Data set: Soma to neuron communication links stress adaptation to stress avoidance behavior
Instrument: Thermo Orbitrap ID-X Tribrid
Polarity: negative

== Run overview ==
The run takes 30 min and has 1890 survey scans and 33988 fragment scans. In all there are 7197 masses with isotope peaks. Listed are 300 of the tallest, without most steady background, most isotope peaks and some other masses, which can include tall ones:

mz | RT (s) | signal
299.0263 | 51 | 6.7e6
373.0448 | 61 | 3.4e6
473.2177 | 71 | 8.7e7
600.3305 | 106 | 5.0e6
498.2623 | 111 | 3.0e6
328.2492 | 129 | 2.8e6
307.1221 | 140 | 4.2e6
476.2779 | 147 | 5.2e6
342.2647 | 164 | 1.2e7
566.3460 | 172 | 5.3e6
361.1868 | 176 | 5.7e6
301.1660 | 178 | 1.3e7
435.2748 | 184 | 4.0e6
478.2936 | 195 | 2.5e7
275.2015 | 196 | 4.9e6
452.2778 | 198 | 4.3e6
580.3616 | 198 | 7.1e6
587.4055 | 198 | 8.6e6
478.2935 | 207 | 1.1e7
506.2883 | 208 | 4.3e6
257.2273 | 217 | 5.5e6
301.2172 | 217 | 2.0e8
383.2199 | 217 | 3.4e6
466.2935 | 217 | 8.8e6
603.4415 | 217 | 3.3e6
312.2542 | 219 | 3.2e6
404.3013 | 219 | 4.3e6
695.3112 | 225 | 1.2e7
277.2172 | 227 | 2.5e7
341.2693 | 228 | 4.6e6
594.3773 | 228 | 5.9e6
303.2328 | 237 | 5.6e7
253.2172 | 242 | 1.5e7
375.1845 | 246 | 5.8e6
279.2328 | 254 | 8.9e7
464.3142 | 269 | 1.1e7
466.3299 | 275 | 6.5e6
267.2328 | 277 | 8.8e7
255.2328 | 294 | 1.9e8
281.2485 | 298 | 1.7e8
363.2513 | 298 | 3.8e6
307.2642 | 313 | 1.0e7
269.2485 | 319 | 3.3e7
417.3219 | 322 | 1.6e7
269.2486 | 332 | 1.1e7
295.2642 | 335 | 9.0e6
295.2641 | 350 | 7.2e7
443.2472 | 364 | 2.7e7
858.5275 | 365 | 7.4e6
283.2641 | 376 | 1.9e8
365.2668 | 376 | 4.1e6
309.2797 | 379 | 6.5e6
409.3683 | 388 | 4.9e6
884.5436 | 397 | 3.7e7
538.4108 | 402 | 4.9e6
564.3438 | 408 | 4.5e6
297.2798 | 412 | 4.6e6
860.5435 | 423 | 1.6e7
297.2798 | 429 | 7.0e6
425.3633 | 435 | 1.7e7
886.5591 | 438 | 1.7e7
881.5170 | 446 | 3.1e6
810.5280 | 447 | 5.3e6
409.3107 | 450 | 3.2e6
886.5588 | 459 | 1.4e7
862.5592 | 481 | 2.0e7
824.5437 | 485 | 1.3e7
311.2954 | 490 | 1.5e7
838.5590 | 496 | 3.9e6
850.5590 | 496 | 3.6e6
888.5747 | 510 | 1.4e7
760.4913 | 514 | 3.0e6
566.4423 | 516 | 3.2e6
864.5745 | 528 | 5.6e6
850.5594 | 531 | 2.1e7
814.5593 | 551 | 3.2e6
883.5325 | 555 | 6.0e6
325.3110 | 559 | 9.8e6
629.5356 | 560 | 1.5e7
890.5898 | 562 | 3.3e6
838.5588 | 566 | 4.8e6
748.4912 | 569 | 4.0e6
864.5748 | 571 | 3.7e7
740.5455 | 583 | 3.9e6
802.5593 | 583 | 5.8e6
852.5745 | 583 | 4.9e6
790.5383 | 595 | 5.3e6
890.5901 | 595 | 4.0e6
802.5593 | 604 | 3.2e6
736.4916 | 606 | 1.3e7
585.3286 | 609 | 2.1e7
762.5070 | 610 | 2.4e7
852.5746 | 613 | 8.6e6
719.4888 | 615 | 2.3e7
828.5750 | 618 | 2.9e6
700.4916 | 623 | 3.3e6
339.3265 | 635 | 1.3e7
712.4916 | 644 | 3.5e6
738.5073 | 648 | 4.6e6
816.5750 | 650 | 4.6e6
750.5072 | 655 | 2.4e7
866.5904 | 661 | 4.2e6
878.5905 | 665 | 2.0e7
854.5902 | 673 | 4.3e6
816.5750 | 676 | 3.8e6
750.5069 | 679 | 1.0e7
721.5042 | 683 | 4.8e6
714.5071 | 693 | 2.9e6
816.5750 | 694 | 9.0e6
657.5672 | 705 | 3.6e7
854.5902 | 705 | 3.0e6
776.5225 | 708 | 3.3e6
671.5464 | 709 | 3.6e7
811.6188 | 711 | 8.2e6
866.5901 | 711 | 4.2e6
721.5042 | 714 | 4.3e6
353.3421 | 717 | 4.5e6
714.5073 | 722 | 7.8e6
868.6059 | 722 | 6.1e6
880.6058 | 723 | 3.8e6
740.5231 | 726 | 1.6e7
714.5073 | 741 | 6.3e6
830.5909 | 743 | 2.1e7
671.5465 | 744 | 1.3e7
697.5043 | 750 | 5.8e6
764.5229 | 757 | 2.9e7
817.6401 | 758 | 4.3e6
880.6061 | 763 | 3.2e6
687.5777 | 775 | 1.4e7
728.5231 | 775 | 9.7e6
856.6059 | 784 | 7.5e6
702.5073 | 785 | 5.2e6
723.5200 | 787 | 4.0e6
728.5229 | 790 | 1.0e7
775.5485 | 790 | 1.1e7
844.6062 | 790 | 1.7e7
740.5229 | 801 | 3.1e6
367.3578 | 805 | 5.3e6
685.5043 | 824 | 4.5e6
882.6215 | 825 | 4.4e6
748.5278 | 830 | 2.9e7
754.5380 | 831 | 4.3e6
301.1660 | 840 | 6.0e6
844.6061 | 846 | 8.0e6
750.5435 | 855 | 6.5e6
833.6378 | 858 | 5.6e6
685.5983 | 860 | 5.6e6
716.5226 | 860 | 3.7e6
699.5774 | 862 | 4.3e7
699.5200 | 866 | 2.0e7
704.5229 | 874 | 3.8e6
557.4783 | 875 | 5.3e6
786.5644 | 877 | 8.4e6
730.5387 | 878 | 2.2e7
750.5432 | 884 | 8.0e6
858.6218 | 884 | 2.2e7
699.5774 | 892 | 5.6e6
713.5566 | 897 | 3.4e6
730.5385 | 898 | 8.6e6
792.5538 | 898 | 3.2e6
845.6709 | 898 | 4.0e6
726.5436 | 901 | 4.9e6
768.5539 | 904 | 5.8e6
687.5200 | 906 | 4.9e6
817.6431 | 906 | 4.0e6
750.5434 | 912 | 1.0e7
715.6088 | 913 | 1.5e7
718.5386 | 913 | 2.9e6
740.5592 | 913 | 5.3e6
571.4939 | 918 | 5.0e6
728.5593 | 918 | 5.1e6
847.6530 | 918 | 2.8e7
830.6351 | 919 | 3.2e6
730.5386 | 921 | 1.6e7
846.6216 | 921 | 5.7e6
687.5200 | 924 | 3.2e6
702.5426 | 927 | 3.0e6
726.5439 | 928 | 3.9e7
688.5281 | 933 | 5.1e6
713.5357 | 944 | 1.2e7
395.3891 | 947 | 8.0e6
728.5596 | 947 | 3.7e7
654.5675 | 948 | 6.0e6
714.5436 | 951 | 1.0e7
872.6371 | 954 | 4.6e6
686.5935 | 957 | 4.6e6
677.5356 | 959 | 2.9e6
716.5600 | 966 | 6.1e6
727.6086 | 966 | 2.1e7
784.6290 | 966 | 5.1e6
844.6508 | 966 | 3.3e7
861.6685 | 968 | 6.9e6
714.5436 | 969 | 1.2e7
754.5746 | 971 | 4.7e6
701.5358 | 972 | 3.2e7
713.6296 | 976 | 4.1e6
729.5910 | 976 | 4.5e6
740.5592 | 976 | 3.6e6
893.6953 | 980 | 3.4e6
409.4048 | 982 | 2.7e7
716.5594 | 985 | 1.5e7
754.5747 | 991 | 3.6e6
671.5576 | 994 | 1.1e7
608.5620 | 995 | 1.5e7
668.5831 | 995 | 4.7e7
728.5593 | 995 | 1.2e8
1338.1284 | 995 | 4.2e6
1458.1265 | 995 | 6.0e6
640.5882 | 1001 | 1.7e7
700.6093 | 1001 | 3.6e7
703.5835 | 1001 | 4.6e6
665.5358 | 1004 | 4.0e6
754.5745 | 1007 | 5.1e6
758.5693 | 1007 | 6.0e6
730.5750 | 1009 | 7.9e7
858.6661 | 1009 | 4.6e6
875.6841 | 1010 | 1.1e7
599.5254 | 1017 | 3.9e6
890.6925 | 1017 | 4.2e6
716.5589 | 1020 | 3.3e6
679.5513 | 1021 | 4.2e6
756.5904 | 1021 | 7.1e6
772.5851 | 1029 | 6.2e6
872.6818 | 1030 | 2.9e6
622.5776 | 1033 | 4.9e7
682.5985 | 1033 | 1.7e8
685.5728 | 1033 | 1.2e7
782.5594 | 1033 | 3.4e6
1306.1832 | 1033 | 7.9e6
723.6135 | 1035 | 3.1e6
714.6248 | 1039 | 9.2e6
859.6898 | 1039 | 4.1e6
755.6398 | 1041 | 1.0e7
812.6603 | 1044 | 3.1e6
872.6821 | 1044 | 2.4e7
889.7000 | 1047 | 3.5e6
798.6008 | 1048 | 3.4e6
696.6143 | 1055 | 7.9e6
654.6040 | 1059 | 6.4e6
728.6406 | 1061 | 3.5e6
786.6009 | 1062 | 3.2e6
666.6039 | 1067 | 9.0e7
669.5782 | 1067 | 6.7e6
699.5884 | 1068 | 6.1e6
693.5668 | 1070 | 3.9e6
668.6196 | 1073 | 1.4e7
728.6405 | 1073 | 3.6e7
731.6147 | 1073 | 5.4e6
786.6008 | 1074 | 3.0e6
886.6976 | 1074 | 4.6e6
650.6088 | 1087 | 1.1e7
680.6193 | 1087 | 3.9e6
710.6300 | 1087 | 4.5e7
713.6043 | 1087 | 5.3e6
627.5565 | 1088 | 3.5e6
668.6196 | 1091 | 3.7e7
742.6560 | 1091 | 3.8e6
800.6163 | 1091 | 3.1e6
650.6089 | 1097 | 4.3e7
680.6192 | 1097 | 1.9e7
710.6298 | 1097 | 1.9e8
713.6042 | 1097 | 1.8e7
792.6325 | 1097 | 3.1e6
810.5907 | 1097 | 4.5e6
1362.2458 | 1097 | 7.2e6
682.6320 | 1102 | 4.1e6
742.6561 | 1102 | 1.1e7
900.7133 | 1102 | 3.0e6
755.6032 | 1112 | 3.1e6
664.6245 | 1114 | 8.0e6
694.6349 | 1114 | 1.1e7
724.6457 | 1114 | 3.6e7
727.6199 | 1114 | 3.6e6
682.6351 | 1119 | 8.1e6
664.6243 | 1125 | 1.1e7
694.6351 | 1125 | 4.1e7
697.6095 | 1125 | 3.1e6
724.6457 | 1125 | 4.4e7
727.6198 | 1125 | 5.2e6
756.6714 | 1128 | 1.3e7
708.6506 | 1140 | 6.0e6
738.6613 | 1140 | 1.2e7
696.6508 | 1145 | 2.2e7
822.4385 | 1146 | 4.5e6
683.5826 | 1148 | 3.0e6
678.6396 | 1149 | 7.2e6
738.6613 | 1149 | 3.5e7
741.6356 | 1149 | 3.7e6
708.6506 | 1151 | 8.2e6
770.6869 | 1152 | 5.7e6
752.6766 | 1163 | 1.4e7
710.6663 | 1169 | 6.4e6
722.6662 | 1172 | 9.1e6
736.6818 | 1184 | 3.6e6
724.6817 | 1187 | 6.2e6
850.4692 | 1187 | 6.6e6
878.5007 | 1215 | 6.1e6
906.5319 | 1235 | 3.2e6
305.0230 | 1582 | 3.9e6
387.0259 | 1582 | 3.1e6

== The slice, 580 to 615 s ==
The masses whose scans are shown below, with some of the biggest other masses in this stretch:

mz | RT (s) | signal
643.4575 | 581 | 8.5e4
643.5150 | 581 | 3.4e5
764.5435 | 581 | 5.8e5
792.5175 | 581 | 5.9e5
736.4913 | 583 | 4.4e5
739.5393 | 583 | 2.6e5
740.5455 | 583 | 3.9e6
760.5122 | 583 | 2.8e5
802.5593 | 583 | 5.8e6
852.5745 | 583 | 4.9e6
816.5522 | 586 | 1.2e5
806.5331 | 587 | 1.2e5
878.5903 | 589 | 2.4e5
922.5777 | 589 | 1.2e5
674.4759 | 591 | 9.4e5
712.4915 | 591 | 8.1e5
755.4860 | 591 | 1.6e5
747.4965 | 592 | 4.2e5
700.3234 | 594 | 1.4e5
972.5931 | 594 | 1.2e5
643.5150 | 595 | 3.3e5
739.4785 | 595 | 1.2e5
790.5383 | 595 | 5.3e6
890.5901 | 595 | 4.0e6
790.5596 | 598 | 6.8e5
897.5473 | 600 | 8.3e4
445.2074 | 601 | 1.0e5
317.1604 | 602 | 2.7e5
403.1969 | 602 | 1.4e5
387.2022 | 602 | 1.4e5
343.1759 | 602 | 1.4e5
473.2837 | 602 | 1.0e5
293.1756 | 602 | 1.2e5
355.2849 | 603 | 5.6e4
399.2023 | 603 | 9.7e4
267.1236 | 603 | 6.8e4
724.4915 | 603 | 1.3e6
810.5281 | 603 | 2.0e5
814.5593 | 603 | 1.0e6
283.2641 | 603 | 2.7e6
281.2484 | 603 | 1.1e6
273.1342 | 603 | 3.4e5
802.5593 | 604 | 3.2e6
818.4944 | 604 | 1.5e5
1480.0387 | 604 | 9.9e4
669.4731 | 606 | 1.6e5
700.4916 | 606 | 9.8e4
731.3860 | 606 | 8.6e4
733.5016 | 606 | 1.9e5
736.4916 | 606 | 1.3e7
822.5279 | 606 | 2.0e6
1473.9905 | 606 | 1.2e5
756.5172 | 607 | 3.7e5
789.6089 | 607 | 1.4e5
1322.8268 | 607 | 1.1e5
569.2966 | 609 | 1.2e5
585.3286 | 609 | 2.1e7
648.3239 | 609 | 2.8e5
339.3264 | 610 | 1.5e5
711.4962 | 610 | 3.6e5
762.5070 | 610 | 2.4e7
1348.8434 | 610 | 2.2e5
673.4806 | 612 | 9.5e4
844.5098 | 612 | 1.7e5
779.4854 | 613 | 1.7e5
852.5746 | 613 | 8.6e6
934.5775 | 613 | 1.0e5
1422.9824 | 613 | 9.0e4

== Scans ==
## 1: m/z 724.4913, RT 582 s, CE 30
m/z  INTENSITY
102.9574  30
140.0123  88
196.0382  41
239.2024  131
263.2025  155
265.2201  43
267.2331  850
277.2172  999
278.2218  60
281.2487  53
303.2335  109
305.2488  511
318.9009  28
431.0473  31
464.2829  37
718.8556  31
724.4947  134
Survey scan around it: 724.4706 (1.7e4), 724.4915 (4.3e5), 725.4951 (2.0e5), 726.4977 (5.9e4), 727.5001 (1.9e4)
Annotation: PE 17:1_18:3, C40H72NO8P, [M-H]-; phosphatidylethanolamine by its class-specific fragments.
Peak assignments: 724.4947: C40H71NO8P- precursor; 305.2488: C20H33O2-; 303.2335: C20H31O2-; 281.2487: C18H33O2-; 277.2172: C18H29O2-; 267.2331: C17H31O2-; 263.2025: C17H27O2-; 239.2024: C15H27O2-; 196.0382: C5H11NO5P-; 140.0123: C2H7NO4P-

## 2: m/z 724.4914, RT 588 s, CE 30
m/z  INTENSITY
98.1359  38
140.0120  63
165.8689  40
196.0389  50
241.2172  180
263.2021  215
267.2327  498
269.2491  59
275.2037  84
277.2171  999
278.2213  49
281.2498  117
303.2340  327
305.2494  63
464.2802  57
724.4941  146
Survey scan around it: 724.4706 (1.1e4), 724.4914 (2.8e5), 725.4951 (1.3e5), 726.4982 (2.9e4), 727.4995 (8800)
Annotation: PE 35:4, C40H72NO8P, [M-H]-; phosphatidylethanolamine by its class-specific fragments.
Peak assignments: 724.4941: C40H71NO8P- precursor; 305.2494: C20H33O2-; 277.2171: C18H29O2-; 269.2491: C17H33O2-; 267.2327: C17H31O2-; 263.2021: C17H27O2-; 241.2172: C15H29O2-; 196.0389: C5H11NO5P-; 140.0120: C2H7NO4P-

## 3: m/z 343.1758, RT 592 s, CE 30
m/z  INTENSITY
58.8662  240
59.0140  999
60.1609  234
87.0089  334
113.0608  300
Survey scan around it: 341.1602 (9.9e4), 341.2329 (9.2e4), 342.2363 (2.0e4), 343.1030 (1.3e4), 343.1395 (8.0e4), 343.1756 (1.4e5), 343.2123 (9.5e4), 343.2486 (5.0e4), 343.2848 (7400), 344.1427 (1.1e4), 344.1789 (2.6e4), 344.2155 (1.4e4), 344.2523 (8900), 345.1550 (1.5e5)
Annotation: Ion formula C17H27O7-; adduct and structure open. Estimated probability 0.98. The spectrum may be mixed.
Peak assignments: 113.0608: C6H9O2-; 87.0089: C3H3O3-; 59.0140: C2H3O2-

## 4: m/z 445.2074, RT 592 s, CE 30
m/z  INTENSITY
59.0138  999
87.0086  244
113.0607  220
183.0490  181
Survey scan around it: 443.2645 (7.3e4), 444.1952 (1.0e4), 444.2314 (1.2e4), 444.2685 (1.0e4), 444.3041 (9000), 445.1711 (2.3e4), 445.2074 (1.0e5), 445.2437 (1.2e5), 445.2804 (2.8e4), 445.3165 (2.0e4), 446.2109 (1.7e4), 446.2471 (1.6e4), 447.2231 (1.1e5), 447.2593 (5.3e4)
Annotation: Tentative composition C21H33O10-. Estimated probability 0.57. The spectrum may be mixed.
Peak assignments: 113.0607: C6H9O2-; 87.0086: C3H3O3-; 59.0138: C2H3O2-

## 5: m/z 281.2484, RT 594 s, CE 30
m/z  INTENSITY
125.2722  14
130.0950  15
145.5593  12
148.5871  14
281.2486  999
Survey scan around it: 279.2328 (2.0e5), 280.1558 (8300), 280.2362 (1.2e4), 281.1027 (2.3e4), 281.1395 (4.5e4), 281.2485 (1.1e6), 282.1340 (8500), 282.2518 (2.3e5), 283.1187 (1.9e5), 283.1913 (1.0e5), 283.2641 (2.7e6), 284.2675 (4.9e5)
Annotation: Tentative composition C18H33O2-. Possibly formed in the source.

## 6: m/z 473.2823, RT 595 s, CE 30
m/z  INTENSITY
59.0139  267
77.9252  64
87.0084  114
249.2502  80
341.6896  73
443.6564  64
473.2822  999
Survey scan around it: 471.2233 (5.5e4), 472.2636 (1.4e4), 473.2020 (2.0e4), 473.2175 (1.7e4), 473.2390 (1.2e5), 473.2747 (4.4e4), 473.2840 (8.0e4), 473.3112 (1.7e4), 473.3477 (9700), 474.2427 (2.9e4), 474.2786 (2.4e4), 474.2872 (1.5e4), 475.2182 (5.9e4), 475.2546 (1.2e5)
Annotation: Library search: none. Formula candidates: C28H42O4P- 0.16. The spectrum may be mixed.

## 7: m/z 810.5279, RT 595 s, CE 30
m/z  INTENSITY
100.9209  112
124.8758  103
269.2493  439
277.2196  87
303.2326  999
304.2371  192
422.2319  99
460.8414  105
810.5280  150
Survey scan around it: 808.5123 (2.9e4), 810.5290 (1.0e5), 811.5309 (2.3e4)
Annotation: Tentative composition C44H77NO10P-. Estimated probability 0.66.
Peak assignments: 810.5280: C44H77NO10P- precursor; 422.2319: C19H37NO7P-; 303.2326: C20H31O2-; 269.2493: C17H33O2-

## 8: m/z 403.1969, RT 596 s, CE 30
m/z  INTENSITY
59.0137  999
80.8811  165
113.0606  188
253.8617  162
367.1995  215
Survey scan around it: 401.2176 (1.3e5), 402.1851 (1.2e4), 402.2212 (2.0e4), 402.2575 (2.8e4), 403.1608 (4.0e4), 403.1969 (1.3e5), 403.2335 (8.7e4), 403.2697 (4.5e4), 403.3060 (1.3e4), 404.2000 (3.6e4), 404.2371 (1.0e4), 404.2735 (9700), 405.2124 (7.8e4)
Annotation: Tentative composition C19H31O9-. Estimated probability 0.72. The spectrum may be mixed.
Peak assignments: 113.0606: C6H9O2-; 59.0137: C2H3O2-

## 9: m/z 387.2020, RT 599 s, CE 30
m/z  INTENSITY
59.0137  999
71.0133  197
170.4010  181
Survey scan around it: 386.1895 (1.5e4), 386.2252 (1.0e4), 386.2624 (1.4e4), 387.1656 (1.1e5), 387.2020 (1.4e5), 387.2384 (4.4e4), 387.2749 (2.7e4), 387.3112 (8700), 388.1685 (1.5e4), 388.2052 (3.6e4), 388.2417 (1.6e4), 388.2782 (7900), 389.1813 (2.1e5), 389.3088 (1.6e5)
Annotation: Ion formula C19H31O8-; adduct and structure open. A better scan would help confirm this. Estimated probability 0.98. The spectrum may be mixed.
Peak assignments: 71.0133: C3H3O2-; 59.0137: C2H3O2-

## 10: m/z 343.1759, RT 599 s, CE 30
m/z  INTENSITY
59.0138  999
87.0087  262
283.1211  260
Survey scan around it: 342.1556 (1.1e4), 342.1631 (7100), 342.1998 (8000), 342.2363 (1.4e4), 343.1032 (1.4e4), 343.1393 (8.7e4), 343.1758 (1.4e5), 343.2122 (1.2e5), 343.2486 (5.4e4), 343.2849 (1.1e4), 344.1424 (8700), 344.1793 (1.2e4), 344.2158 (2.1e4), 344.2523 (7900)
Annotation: Ion formula C17H27O7-; adduct and structure open. A better scan would help confirm this. Estimated probability 0.95. The spectrum may be mixed.
Peak assignments: 87.0087: C3H3O3-; 59.0138: C2H3O2-

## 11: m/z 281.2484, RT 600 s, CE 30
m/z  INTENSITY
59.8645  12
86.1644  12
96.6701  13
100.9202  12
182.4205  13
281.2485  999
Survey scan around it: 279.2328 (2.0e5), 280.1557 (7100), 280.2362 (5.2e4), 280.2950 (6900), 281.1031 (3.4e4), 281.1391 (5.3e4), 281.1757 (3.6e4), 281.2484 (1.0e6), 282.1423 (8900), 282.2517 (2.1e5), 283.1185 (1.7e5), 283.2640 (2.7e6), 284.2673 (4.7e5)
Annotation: Ion formula C18H33O2-; adduct and structure open. A better scan would help confirm this.

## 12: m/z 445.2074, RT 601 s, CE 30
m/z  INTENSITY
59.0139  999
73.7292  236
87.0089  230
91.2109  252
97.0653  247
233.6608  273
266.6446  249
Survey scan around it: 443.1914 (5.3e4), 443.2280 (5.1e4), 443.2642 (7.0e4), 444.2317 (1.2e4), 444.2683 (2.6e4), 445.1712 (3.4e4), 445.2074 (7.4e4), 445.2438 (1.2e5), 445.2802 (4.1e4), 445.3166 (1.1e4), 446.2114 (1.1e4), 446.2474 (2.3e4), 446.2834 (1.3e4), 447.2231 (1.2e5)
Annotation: Ion formula C21H33O10-; adduct and structure open. A better scan would help confirm this. Estimated probability 0.94. The spectrum may be mixed.
Peak assignments: 97.0653: C6H9O-; 87.0089: C3H3O3-; 59.0139: C2H3O2-

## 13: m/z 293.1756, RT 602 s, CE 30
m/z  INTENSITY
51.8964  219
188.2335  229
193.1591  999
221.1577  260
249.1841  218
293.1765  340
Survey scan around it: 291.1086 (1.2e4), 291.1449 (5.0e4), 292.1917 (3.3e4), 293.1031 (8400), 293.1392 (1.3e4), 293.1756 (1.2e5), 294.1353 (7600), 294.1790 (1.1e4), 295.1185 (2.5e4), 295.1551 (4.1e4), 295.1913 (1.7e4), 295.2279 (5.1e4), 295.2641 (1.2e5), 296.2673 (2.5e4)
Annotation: Ion C17H25O4-, likely [M-H]- of C17H26O4; structure open. Estimated probability 0.73.
Peak assignments: 293.1765: C17H25O4- precursor; 193.1591: C13H21O- (C4H4O3 lost)

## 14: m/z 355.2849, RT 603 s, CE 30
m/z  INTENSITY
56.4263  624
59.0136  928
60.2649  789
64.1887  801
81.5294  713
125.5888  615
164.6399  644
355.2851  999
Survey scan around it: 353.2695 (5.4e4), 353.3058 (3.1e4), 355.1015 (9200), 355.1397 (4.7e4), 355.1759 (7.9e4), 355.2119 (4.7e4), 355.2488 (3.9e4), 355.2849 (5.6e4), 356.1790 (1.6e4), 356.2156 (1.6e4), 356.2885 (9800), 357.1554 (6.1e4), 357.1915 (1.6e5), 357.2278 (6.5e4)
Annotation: Tentative composition C21H39O4-. A better scan would help confirm this. Some main peaks are unassigned, so the spectrum may be mixed. The spectrum may be mixed.

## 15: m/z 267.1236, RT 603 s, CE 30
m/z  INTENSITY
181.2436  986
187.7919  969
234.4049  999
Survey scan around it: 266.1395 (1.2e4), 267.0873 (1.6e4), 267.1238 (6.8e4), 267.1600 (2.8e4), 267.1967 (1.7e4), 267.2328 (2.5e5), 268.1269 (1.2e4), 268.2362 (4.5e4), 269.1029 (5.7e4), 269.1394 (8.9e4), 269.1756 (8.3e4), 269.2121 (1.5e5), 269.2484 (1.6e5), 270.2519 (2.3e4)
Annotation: Tentative composition C14H19O5-. Another ion of the same compound would help confirm this. The spectrum may be mixed.

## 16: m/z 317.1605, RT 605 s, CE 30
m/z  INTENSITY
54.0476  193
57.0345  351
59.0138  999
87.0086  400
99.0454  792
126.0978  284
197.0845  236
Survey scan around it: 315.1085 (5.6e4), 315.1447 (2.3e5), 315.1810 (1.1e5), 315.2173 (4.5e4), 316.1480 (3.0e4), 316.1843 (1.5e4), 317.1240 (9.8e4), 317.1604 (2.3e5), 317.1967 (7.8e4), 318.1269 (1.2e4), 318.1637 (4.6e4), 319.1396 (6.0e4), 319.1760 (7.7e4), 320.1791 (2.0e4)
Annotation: Ion formula C15H25O7-; adduct and structure open. Estimated probability 0.94.
Peak assignments: 99.0454: C5H7O2-; 87.0086: C3H3O3-; 59.0138: C2H3O2-; 57.0345: C3H5O-

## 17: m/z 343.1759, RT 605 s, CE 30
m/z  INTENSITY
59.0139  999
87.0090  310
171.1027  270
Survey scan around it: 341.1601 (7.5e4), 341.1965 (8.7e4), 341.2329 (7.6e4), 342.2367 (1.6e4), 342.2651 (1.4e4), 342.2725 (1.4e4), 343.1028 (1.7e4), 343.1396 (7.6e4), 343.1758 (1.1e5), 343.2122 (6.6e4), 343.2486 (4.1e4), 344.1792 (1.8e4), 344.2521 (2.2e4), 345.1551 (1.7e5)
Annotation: Ion formula C17H27O7-; adduct and structure open. Estimated probability 0.99.
Peak assignments: 171.1027: C9H15O3- (C8H12O4 lost); 87.0090: C3H3O3-; 59.0139: C2H3O2-

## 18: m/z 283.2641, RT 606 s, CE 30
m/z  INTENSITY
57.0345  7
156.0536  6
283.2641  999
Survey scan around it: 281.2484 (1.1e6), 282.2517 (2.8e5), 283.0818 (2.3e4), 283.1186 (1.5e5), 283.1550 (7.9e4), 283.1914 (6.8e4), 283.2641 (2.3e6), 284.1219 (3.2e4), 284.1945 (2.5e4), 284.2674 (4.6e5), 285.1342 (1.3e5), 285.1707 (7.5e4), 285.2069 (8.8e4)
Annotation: Ion C18H35O2-, likely [M-H]- of C18H36O2; structure open. A better scan would help confirm this. Estimated probability 0.91.
Peak assignments: 283.2641: C18H35O2- precursor; 57.0345: C3H5O-

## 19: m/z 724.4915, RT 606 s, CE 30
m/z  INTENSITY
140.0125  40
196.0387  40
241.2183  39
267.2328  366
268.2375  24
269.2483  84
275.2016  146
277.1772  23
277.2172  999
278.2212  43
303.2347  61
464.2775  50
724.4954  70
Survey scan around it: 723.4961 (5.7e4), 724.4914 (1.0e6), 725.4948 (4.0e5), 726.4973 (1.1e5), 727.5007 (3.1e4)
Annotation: Level 3: PE 17:1_18:3 | C40H72NO8P | [M-H]-.
Peak assignments: 724.4954: C40H71NO8P- precursor; 464.2775: C22H43NO7P-; 277.2172: C18H29O2-; 275.2016: C18H27O2-; 269.2483: C17H33O2-; 267.2328: C17H31O2-

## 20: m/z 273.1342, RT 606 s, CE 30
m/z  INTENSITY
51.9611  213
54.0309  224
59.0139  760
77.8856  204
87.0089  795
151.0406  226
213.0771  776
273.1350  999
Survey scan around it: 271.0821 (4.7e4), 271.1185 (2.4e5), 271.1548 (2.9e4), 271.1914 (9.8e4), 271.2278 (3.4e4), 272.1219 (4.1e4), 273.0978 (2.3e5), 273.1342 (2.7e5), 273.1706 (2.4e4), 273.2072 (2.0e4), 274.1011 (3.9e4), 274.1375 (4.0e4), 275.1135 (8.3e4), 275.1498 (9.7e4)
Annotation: Ion formula C13H21O6-; adduct and structure open. Estimated probability 0.99.
Peak assignments: 273.1350: C13H21O6- precursor; 213.0771: C10H13O5- (C3H8O lost); 87.0089: C3H3O3- (C10H18O3 lost); 59.0139: C2H3O2-

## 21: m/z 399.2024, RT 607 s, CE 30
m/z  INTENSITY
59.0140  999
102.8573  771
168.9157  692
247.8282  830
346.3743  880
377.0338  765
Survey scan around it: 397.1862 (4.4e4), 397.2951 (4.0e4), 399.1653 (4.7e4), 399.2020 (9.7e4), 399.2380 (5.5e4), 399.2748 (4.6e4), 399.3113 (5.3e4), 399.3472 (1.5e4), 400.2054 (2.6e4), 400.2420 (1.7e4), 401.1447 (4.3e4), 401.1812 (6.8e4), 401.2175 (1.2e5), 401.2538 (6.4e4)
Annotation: Tentative composition C20H31O8-. A better scan would help confirm this. Some main peaks are unassigned, so the spectrum may be mixed. The spectrum may be mixed.

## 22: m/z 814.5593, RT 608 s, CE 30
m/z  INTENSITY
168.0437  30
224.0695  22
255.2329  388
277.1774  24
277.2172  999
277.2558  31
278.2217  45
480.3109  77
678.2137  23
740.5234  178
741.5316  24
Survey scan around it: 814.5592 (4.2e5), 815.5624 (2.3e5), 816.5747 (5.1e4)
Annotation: [M+CH3COO]- of PC 16:0_18:3, C42H78NO8P (rule-based lipid annotation).
Peak assignments: 740.5234: C41H75NO8P- (C3H6O2 lost); 480.3109: C23H47NO7P-; 277.2172: C18H29O2-; 255.2329: C16H31O2-

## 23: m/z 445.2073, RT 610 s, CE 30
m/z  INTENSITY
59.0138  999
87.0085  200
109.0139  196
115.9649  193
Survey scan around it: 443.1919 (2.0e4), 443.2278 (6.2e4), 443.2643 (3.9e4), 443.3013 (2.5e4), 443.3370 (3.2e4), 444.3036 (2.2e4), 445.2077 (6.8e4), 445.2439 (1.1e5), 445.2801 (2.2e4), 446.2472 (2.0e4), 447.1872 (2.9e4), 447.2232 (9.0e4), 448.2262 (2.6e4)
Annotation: Tentative composition C21H33O10-. A better scan would help confirm this. Estimated probability 0.86. The spectrum may be mixed.
Peak assignments: 109.0139: C2H5O5-; 87.0085: C3H3O3-; 59.0138: C2H3O2-

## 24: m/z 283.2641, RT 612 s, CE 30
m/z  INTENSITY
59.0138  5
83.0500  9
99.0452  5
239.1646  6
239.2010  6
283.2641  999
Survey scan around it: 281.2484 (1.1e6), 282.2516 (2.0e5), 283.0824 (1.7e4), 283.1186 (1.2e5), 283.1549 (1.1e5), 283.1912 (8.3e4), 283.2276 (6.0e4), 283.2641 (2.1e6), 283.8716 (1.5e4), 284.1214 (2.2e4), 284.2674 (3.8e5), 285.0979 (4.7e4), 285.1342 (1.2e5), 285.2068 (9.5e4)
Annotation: Ion formula C18H35O2-; adduct and structure open. Estimated probability 1.00. Likely class: Fatty Acyls. Possibly formed in the source.
Peak assignments: 283.2641: C18H35O2- precursor; 239.2010: C15H27O2- (C3H8 lost); 99.0452: C5H7O2- (C13H28 lost); 83.0500: C5H7O-; 59.0138: C2H3O2-

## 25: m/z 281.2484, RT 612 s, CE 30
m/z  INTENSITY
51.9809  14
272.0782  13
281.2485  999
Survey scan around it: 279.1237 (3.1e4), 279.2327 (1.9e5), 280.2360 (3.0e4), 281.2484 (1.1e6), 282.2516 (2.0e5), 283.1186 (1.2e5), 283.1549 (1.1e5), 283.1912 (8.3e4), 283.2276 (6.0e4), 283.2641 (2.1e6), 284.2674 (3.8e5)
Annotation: Tentative composition C18H33O2-. A better scan would help confirm this.

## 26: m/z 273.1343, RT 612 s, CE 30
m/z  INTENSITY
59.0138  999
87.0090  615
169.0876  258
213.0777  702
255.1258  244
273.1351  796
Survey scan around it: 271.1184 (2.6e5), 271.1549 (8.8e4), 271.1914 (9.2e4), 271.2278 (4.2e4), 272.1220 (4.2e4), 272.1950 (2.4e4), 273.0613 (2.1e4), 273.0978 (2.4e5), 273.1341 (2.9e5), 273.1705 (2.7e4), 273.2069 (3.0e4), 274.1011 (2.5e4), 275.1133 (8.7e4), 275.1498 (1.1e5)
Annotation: Ion formula C13H21O6-; adduct and structure open. Estimated probability 0.99.
Peak assignments: 273.1351: C13H21O6- precursor; 213.0777: C10H13O5- (C3H8O lost); 169.0876: C9H13O3- (C4H8O3 lost); 87.0090: C3H3O3- (C10H18O3 lost); 59.0138: C2H3O2-

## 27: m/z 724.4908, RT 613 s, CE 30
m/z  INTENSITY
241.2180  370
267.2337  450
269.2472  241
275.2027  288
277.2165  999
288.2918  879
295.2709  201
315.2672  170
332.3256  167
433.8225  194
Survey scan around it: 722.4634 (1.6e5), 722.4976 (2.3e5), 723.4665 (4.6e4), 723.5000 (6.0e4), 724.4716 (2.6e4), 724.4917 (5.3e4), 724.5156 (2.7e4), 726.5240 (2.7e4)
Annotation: Ion C40H71NO8P-, likely [M-H]- of C40H72NO8P; structure open. Estimated probability 0.97. Likely class: Glycerophospholipids.
Peak assignments: 277.2165: C18H29O2-; 267.2337: C17H31O2-; 241.2180: C15H29O2-

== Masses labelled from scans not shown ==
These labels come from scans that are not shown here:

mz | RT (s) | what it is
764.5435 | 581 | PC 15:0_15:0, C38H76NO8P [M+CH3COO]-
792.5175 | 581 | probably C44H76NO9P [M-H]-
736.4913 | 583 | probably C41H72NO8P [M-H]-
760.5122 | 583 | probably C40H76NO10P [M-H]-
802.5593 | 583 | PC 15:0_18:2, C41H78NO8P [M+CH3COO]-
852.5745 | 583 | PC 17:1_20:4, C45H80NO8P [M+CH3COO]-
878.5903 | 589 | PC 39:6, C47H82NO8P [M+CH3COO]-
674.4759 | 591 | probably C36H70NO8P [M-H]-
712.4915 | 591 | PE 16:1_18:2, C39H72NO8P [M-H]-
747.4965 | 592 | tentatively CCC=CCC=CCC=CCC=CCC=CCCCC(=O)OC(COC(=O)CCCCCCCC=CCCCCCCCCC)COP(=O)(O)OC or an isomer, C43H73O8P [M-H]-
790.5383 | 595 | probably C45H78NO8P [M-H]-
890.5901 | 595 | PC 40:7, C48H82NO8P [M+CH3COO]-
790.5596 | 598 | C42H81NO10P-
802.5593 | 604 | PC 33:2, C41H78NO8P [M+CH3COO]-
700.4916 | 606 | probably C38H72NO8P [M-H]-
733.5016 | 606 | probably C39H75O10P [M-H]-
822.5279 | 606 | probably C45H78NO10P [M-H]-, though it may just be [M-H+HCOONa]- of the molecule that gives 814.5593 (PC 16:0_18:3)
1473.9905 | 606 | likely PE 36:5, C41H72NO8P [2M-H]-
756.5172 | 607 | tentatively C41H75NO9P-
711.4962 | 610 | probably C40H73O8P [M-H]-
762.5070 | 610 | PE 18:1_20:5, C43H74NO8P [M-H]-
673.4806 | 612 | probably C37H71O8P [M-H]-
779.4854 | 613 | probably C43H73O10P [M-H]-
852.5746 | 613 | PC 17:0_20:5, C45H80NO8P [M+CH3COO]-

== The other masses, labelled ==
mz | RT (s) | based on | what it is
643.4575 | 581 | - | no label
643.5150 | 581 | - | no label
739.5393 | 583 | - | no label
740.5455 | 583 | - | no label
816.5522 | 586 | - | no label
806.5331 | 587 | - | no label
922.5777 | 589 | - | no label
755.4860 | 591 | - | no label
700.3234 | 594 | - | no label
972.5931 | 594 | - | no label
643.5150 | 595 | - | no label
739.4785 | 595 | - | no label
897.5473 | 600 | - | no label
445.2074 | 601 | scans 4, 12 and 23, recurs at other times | tentatively C21H33O10- (the spectrum may be mixed) (perhaps background, or a peak's tail)
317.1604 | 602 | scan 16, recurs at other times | C15H25O7- (perhaps background, or a peak's tail)
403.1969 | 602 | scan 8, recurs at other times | tentatively C19H31O9- (the spectrum may be mixed) (perhaps background, or a peak's tail)
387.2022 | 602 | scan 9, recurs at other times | probably C19H31O8- (the spectrum may be mixed) (perhaps background, or a peak's tail)
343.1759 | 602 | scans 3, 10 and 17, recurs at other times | C17H27O7- (the spectrum may be mixed) (perhaps background, or a peak's tail)
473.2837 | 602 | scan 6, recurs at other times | no label (perhaps background, or a peak's tail)
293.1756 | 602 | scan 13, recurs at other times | probably C17H26O4 [M-H]- (perhaps background, or a peak's tail)
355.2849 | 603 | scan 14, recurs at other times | tentatively C21H39O4- (the spectrum may be mixed) (perhaps background, or a peak's tail)
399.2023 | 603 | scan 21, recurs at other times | tentatively C20H31O8- (the spectrum may be mixed) (perhaps background, or a peak's tail)
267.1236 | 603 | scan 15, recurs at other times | tentatively C14H19O5- (the spectrum may be mixed) (perhaps background, or a peak's tail)
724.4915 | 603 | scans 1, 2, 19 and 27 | PE 17:1_18:3, C40H72NO8P [M-H]-
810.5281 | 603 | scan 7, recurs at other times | tentatively C44H77NO10P- (perhaps background, or a peak's tail)
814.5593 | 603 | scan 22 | PC 16:0_18:3, C42H78NO8P [M+CH3COO]-
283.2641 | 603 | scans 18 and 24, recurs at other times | probably C18H36O2 [M-H]- (perhaps background, or a peak's tail)
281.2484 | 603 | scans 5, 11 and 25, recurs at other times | tentatively C18H33O2- (perhaps background, or a peak's tail)
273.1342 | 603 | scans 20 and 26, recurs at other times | C13H21O6- (perhaps background, or a peak's tail)
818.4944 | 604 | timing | probably [M-H+CH3COONa]- of the molecule that gives 1473.9905 (likely PE 36:5)
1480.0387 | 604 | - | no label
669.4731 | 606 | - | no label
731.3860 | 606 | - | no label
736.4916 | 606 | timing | probably [M-H]- of the molecule that gives 1473.9905 (likely PE 36:5)
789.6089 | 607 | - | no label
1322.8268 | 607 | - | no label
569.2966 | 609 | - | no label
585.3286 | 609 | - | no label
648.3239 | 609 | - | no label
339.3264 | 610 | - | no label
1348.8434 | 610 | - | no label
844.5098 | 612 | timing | probably [M-H+CH3COONa]- of the molecule that gives 762.5070 (PE 18:1_20:5)
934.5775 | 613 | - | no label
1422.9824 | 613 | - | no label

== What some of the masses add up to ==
- At 606 s, 3 masses probably come from one molecule, likely PE 36:5 (C41H72NO8P): 1473.9905 [2M-H]-, 736.4916 [M-H]- and 818.4944 [M-H+CH3COONa]-.
- At 610 s, 2 masses probably come from one molecule, PE 18:1_20:5 (C43H74NO8P): 762.5070 [M-H]- and 844.5098 [M-H+CH3COONa]-.